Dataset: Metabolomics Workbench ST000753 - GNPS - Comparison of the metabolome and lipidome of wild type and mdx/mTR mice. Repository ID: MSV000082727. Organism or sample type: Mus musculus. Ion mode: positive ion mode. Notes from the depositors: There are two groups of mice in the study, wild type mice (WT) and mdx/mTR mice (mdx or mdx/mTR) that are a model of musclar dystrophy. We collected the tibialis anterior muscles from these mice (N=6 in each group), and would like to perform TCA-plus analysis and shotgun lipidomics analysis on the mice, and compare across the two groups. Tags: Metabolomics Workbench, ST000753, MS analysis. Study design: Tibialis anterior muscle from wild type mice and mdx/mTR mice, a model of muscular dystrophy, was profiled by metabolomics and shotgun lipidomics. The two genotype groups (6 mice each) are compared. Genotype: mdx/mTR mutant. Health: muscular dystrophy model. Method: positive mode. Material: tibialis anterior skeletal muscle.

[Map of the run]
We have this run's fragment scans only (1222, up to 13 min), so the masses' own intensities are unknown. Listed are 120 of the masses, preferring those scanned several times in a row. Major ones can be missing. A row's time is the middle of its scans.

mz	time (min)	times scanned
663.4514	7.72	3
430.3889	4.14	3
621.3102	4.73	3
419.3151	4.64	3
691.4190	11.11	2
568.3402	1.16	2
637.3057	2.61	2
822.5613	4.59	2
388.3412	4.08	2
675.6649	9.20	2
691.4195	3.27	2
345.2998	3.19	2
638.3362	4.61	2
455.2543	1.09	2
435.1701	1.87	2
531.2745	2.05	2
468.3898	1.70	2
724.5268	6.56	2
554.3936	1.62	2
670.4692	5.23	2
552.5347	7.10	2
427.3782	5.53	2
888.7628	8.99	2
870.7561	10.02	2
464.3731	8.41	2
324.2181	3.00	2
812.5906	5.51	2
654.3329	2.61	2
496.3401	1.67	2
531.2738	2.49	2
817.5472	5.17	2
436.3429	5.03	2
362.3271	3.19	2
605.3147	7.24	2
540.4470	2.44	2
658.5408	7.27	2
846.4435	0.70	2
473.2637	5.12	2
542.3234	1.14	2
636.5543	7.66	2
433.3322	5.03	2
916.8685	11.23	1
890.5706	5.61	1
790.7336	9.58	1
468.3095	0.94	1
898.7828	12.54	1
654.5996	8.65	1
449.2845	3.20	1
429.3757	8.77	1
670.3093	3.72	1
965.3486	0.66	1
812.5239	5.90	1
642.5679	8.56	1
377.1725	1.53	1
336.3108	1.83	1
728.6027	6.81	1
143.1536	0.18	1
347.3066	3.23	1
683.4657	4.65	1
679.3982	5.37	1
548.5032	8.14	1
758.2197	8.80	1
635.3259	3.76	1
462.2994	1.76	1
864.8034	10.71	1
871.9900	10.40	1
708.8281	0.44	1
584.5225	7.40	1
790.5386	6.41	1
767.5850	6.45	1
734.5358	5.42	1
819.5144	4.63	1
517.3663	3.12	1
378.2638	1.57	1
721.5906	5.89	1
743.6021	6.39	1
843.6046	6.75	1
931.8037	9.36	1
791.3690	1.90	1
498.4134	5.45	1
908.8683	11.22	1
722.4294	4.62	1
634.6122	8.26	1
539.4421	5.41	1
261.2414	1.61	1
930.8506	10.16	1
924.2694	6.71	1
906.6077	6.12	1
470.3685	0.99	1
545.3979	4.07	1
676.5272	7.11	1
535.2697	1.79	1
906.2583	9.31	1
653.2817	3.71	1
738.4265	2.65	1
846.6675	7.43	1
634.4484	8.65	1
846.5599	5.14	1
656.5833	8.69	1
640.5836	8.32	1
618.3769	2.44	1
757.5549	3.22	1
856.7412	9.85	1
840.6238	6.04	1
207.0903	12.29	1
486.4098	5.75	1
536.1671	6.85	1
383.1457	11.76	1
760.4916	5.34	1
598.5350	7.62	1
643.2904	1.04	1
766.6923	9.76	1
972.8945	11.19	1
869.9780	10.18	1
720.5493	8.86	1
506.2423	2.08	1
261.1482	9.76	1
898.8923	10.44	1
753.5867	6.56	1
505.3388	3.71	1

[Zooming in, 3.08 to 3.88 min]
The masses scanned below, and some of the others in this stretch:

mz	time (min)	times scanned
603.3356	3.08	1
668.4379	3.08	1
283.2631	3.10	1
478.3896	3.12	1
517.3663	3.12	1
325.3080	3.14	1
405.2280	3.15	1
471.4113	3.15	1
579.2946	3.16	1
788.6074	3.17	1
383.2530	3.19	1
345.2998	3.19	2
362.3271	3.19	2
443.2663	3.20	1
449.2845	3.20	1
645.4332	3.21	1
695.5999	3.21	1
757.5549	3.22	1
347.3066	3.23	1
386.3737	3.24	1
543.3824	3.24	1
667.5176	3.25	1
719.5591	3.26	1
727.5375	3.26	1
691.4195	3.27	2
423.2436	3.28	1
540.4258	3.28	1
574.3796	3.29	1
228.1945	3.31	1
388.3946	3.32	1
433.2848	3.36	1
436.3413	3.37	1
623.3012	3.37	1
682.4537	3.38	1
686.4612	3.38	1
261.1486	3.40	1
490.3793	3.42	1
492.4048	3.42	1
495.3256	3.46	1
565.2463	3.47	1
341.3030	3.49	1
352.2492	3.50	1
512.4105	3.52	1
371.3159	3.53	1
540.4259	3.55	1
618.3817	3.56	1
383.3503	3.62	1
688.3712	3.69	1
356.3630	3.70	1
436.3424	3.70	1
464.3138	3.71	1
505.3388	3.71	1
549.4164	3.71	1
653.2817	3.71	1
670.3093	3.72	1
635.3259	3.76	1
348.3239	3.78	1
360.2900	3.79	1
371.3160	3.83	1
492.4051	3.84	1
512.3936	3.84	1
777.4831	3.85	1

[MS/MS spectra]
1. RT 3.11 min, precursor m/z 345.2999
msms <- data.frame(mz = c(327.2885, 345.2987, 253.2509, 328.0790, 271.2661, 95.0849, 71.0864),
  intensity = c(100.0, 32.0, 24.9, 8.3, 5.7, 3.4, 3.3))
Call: A weak lead: MG 17:0, C20H40O4, [M+H]+. Estimated probability 0.62.

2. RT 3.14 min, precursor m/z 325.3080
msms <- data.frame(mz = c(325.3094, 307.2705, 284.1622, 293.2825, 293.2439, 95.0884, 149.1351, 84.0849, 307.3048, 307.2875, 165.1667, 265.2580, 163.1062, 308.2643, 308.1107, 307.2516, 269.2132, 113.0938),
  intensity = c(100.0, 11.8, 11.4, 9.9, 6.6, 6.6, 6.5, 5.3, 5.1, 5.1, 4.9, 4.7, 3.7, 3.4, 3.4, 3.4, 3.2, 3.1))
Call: Best ion formula, uncertain: C21H41O2+. A better scan would help confirm this.

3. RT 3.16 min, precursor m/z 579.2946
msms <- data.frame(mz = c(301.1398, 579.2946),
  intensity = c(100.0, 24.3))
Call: Best ion formula, uncertain: C32H44NaO8+. A better scan would help confirm this. Estimated probability 0.87.

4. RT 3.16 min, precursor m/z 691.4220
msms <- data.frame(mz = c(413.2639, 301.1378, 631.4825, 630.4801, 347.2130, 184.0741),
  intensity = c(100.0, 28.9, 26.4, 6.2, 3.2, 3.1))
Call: Best ion formula, uncertain: C40H60NaO8+. A better scan would help confirm this. Estimated probability 0.78.

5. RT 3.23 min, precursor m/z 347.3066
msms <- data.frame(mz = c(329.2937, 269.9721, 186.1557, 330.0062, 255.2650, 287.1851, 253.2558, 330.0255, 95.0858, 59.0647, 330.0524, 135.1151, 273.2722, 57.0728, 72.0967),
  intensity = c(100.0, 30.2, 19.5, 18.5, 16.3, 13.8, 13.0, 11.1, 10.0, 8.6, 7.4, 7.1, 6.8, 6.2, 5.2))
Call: Best ion formula, uncertain: C20H44O2P+. A better scan would help confirm this.

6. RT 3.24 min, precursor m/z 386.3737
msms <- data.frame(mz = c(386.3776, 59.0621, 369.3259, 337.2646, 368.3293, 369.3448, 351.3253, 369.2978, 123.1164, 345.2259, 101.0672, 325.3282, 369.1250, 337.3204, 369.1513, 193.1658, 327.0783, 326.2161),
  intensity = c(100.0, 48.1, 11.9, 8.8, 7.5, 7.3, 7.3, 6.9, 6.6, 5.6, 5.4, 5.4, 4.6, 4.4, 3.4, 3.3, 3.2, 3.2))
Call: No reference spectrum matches. No formula scored well. Neutral losses: NH3 to 369.3448. By mass alone: 123.1164 C9H15+.

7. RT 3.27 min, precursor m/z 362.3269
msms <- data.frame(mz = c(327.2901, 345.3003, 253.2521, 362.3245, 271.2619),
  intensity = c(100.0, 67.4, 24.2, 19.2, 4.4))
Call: Elutes with scan 1, and the two masses fit one molecule, C20H40O4, as [M+H]+ there and [M+NH4]+ here. Probably MG 17:0, C20H40O4, as [M+NH4]+. Estimated probability 0.83.

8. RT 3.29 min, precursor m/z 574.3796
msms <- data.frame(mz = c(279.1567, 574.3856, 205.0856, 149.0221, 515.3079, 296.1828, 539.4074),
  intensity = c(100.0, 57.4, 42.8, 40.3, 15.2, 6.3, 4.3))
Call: Best ion formula, uncertain: C28H58NNaO7P+. A better scan would help confirm this. Estimated probability 0.69.

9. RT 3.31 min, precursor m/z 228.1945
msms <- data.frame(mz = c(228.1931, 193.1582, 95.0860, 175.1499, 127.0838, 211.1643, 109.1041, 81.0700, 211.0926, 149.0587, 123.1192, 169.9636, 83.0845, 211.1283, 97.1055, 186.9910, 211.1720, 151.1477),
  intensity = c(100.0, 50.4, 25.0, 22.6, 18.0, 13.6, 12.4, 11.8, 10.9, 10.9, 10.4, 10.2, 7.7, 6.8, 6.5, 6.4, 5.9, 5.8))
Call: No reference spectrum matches. No formula scored well. Neutral losses: H2O + NH3 to 193.1582. By mass alone: 151.1477 C11H19+, 95.0860 C7H11+, 83.0845 C6H11+, 81.0700 C6H9+.

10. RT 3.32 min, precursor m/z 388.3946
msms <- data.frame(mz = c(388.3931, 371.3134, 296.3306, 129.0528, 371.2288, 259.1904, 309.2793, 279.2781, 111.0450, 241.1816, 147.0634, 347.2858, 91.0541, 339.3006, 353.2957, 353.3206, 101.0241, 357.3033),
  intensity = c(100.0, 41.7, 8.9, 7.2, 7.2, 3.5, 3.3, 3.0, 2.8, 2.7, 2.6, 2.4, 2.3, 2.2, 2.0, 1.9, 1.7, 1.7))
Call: The ion is C27H50N+.

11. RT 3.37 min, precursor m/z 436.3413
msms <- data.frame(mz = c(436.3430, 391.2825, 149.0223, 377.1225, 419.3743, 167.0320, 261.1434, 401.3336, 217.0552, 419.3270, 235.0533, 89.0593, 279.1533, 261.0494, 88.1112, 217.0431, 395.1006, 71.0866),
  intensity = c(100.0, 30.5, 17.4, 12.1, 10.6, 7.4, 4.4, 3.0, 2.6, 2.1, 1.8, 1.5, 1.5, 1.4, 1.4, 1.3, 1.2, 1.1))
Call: Best ion formula, uncertain: C26H46NO4+. A better scan would help confirm this. Estimated probability 0.71.

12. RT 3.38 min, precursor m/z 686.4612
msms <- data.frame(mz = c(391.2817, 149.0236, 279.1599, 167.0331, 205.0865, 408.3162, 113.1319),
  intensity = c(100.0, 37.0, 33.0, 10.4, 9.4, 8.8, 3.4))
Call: Best ion formula, uncertain: C40H64NO8+. Another ion of the same compound would help confirm this. Estimated probability 0.74.

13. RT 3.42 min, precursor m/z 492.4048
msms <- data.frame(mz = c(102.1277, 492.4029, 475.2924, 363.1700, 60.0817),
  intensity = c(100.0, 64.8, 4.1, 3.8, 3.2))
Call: Best ion formula, uncertain: C30H54NO4+. A better scan would help confirm this. Estimated probability 0.74.

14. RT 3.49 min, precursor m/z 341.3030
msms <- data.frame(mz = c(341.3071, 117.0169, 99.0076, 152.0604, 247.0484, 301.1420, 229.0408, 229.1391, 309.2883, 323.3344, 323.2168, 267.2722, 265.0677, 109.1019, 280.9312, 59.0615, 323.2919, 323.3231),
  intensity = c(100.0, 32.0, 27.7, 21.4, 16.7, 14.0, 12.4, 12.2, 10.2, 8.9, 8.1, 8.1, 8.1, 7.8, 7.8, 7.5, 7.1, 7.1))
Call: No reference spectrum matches. No formula scored well. Neutral losses: H2O to 323.2919. By mass alone: 109.1019 C8H13+, 99.0076 C4H3O3+, 59.0615 C2H7N2+.

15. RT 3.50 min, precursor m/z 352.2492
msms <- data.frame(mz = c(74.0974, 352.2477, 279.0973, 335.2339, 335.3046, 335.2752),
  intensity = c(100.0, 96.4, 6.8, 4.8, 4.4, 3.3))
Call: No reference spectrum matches. Formula candidates: C20H34NO4+, score 0.70. By mass alone: 74.0974 C4H12N+.

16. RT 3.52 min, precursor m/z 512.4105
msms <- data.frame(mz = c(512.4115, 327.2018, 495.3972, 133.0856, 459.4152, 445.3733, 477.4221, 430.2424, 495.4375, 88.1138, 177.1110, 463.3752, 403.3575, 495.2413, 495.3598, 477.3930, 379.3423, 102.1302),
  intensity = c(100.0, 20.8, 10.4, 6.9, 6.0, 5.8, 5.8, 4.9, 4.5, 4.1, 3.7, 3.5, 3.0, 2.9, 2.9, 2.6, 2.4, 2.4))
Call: Best ion formula, uncertain: C33H54NO3+.

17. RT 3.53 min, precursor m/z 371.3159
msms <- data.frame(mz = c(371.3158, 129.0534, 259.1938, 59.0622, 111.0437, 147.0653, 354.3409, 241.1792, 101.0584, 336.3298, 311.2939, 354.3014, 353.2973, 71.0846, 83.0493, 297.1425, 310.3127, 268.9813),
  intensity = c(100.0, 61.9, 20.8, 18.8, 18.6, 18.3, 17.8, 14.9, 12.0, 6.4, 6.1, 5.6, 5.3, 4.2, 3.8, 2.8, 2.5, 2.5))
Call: Fragment formulas: 147.0653 C6H11O4+, 129.0534 C6H9O3+, 111.0437 C6H7O2+. [M+H]+ of C22H42O4; best candidate, uncertain: Di(2-ethylhexyl) adipate, CCCCC(CC)COC(=O)CCCCC(=O)OCC(CC)CCCC. Estimated probability 0.55. Likely class: Fatty Acyls.
Structure candidates for C22H42O4 [M+H]+, most likely first:
- 0.55 Di(2-ethylhexyl) adipate, CCCCC(CC)COC(=O)CCCCC(=O)OCC(CC)CCCC
- 0.12 Dioctyl adipate, CCCCCCCCOC(=O)CCCCC(=O)OCCCCCCCC
- 0.04 bis(6-methylheptyl) hexanedioate, CC(C)CCCCCOC(=O)CCCCC(=O)OCCCCCC(C)C
- 0.29 other

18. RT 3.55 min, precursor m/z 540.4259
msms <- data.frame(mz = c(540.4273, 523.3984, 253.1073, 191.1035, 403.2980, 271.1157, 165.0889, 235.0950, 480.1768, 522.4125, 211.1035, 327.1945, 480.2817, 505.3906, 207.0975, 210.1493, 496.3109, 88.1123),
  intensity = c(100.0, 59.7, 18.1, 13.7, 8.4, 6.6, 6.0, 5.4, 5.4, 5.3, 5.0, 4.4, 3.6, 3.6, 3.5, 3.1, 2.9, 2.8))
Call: Best ion formula, uncertain: C31H58NO6+. Estimated probability 0.69.

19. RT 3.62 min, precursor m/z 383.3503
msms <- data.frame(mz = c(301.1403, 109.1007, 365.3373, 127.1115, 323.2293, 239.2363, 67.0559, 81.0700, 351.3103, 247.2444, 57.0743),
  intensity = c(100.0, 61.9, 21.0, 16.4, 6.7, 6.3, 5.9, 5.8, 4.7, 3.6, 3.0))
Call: Best ion formula, uncertain: C24H47O3+.

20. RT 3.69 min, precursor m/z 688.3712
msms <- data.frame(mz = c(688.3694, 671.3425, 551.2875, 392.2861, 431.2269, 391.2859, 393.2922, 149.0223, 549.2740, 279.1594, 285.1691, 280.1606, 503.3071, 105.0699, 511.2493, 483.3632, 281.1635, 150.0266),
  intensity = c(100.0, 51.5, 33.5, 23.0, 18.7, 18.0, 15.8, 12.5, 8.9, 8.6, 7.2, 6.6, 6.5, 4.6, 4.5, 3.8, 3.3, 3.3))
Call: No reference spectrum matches. No formula scored well. Neutral losses: NH3 to 671.3425. By mass alone: 105.0699 C8H9+.

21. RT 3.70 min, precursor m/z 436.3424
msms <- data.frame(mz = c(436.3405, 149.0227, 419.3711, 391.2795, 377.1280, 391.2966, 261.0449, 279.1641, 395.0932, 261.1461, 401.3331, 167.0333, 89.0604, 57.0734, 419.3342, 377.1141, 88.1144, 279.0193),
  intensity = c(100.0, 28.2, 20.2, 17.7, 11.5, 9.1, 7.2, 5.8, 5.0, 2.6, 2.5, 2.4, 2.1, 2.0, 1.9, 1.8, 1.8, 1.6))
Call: The ion is C26H46NO4+. A better scan would help confirm this.

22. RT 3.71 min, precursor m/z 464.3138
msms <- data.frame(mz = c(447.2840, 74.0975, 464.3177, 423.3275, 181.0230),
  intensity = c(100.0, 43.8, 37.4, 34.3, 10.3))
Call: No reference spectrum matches. No formula scored well. Neutral losses: NH3 to 447.2840. By mass alone: 74.0975 C4H12N+.

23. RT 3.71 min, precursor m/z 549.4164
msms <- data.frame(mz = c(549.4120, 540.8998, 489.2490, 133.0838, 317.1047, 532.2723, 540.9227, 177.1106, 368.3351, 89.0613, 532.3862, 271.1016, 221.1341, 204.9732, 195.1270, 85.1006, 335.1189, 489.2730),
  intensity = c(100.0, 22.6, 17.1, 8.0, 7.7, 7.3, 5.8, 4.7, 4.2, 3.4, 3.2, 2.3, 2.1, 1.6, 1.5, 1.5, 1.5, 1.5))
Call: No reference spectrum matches. No formula scored well. Neutral losses: NH3 to 532.3862. By mass alone: 85.1006 C6H13+.

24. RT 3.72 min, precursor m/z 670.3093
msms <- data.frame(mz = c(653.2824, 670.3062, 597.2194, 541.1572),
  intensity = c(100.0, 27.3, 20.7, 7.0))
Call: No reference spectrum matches. Formula candidates: C32H48NO14+, score 0.36; C38H44N3O8+, score 0.09. Neutral losses: NH3 to 653.2824.

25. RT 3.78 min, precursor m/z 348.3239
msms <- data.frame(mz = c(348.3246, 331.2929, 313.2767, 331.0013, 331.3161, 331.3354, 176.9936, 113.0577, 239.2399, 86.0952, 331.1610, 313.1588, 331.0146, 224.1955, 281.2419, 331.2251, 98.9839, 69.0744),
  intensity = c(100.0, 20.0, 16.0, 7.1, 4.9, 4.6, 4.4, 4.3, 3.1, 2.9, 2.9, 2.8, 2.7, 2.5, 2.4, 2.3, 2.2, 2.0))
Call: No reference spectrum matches. No formula scored well. By mass alone: 86.0952 C5H12N+.

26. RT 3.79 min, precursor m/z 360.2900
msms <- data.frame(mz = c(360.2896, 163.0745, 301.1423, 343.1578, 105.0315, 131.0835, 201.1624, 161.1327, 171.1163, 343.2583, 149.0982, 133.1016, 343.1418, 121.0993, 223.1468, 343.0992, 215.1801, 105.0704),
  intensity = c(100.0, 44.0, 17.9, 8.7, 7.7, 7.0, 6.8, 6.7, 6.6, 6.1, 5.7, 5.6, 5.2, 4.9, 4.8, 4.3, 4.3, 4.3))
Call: Best ion formula, uncertain: C23H38NO2+. Estimated probability 0.80.

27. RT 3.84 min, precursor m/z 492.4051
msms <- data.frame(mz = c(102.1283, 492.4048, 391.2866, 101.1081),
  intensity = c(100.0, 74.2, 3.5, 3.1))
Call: Best ion formula, uncertain: C30H54NO4+. Estimated probability 0.81.

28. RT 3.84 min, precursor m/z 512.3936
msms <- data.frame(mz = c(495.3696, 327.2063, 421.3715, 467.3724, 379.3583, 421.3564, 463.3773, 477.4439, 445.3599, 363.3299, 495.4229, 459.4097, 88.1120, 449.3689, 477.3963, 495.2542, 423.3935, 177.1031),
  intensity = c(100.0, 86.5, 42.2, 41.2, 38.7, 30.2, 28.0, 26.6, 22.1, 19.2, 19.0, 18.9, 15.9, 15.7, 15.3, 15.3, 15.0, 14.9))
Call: The ion is C29H54NO6+. A better scan would help confirm this.

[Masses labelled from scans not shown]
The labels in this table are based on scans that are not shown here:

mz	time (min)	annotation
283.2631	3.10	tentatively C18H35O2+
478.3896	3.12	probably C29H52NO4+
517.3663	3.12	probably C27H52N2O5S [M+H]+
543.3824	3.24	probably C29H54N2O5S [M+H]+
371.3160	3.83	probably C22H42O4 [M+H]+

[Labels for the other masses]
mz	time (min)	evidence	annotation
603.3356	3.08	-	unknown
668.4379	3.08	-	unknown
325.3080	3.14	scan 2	tentatively C21H41O2+
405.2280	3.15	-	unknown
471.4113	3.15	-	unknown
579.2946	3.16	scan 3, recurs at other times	tentatively C32H44NaO8+ (perhaps background, or a peak's tail)
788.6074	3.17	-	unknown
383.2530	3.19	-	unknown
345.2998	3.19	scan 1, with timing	probably [M+H]+ of the molecule that gives 362.3271 (likely MG 17:0)
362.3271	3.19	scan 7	likely MG 17:0, C20H40O4 [M+NH4]+
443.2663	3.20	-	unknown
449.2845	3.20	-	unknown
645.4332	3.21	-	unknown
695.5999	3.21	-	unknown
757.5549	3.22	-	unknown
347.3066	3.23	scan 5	tentatively C20H44O2P+
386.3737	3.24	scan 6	unknown
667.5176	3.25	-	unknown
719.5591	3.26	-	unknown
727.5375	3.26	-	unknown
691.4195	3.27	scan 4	tentatively C40H60NaO8+
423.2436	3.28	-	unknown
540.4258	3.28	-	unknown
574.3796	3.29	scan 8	tentatively C28H58NNaO7P+
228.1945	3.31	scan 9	unknown
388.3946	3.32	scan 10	probably C27H50N+
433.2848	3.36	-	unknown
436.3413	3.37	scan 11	tentatively C26H46NO4+
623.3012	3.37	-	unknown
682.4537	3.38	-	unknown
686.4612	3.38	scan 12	tentatively C40H64NO8+
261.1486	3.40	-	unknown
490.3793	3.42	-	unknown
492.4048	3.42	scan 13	tentatively C30H54NO4+
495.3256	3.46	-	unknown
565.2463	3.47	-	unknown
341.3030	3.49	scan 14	unknown
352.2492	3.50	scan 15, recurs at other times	unknown (perhaps background, or a peak's tail)
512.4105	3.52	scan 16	tentatively C33H54NO3+
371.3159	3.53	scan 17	tentatively Di(2-ethylhexyl) adipate, C22H42O4 [M+H]+, usually a lab contaminant
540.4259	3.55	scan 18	tentatively C31H58NO6+
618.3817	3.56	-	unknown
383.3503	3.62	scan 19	tentatively C24H47O3+
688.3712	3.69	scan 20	unknown
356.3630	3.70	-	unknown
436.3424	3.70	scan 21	probably C26H46NO4+
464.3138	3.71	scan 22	unknown
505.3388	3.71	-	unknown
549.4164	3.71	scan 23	unknown
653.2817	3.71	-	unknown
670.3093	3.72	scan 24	unknown
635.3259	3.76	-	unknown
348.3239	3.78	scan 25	unknown
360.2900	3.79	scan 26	tentatively C23H38NO2+
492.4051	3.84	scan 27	tentatively C30H54NO4+
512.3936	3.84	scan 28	probably C29H54NO6+
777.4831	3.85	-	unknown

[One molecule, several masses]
- At 3.19 min, 2 masses probably come from one molecule, likely MG 17:0 (C20H40O4): 362.3271 [M+NH4]+ and 345.2998 [M+H]+.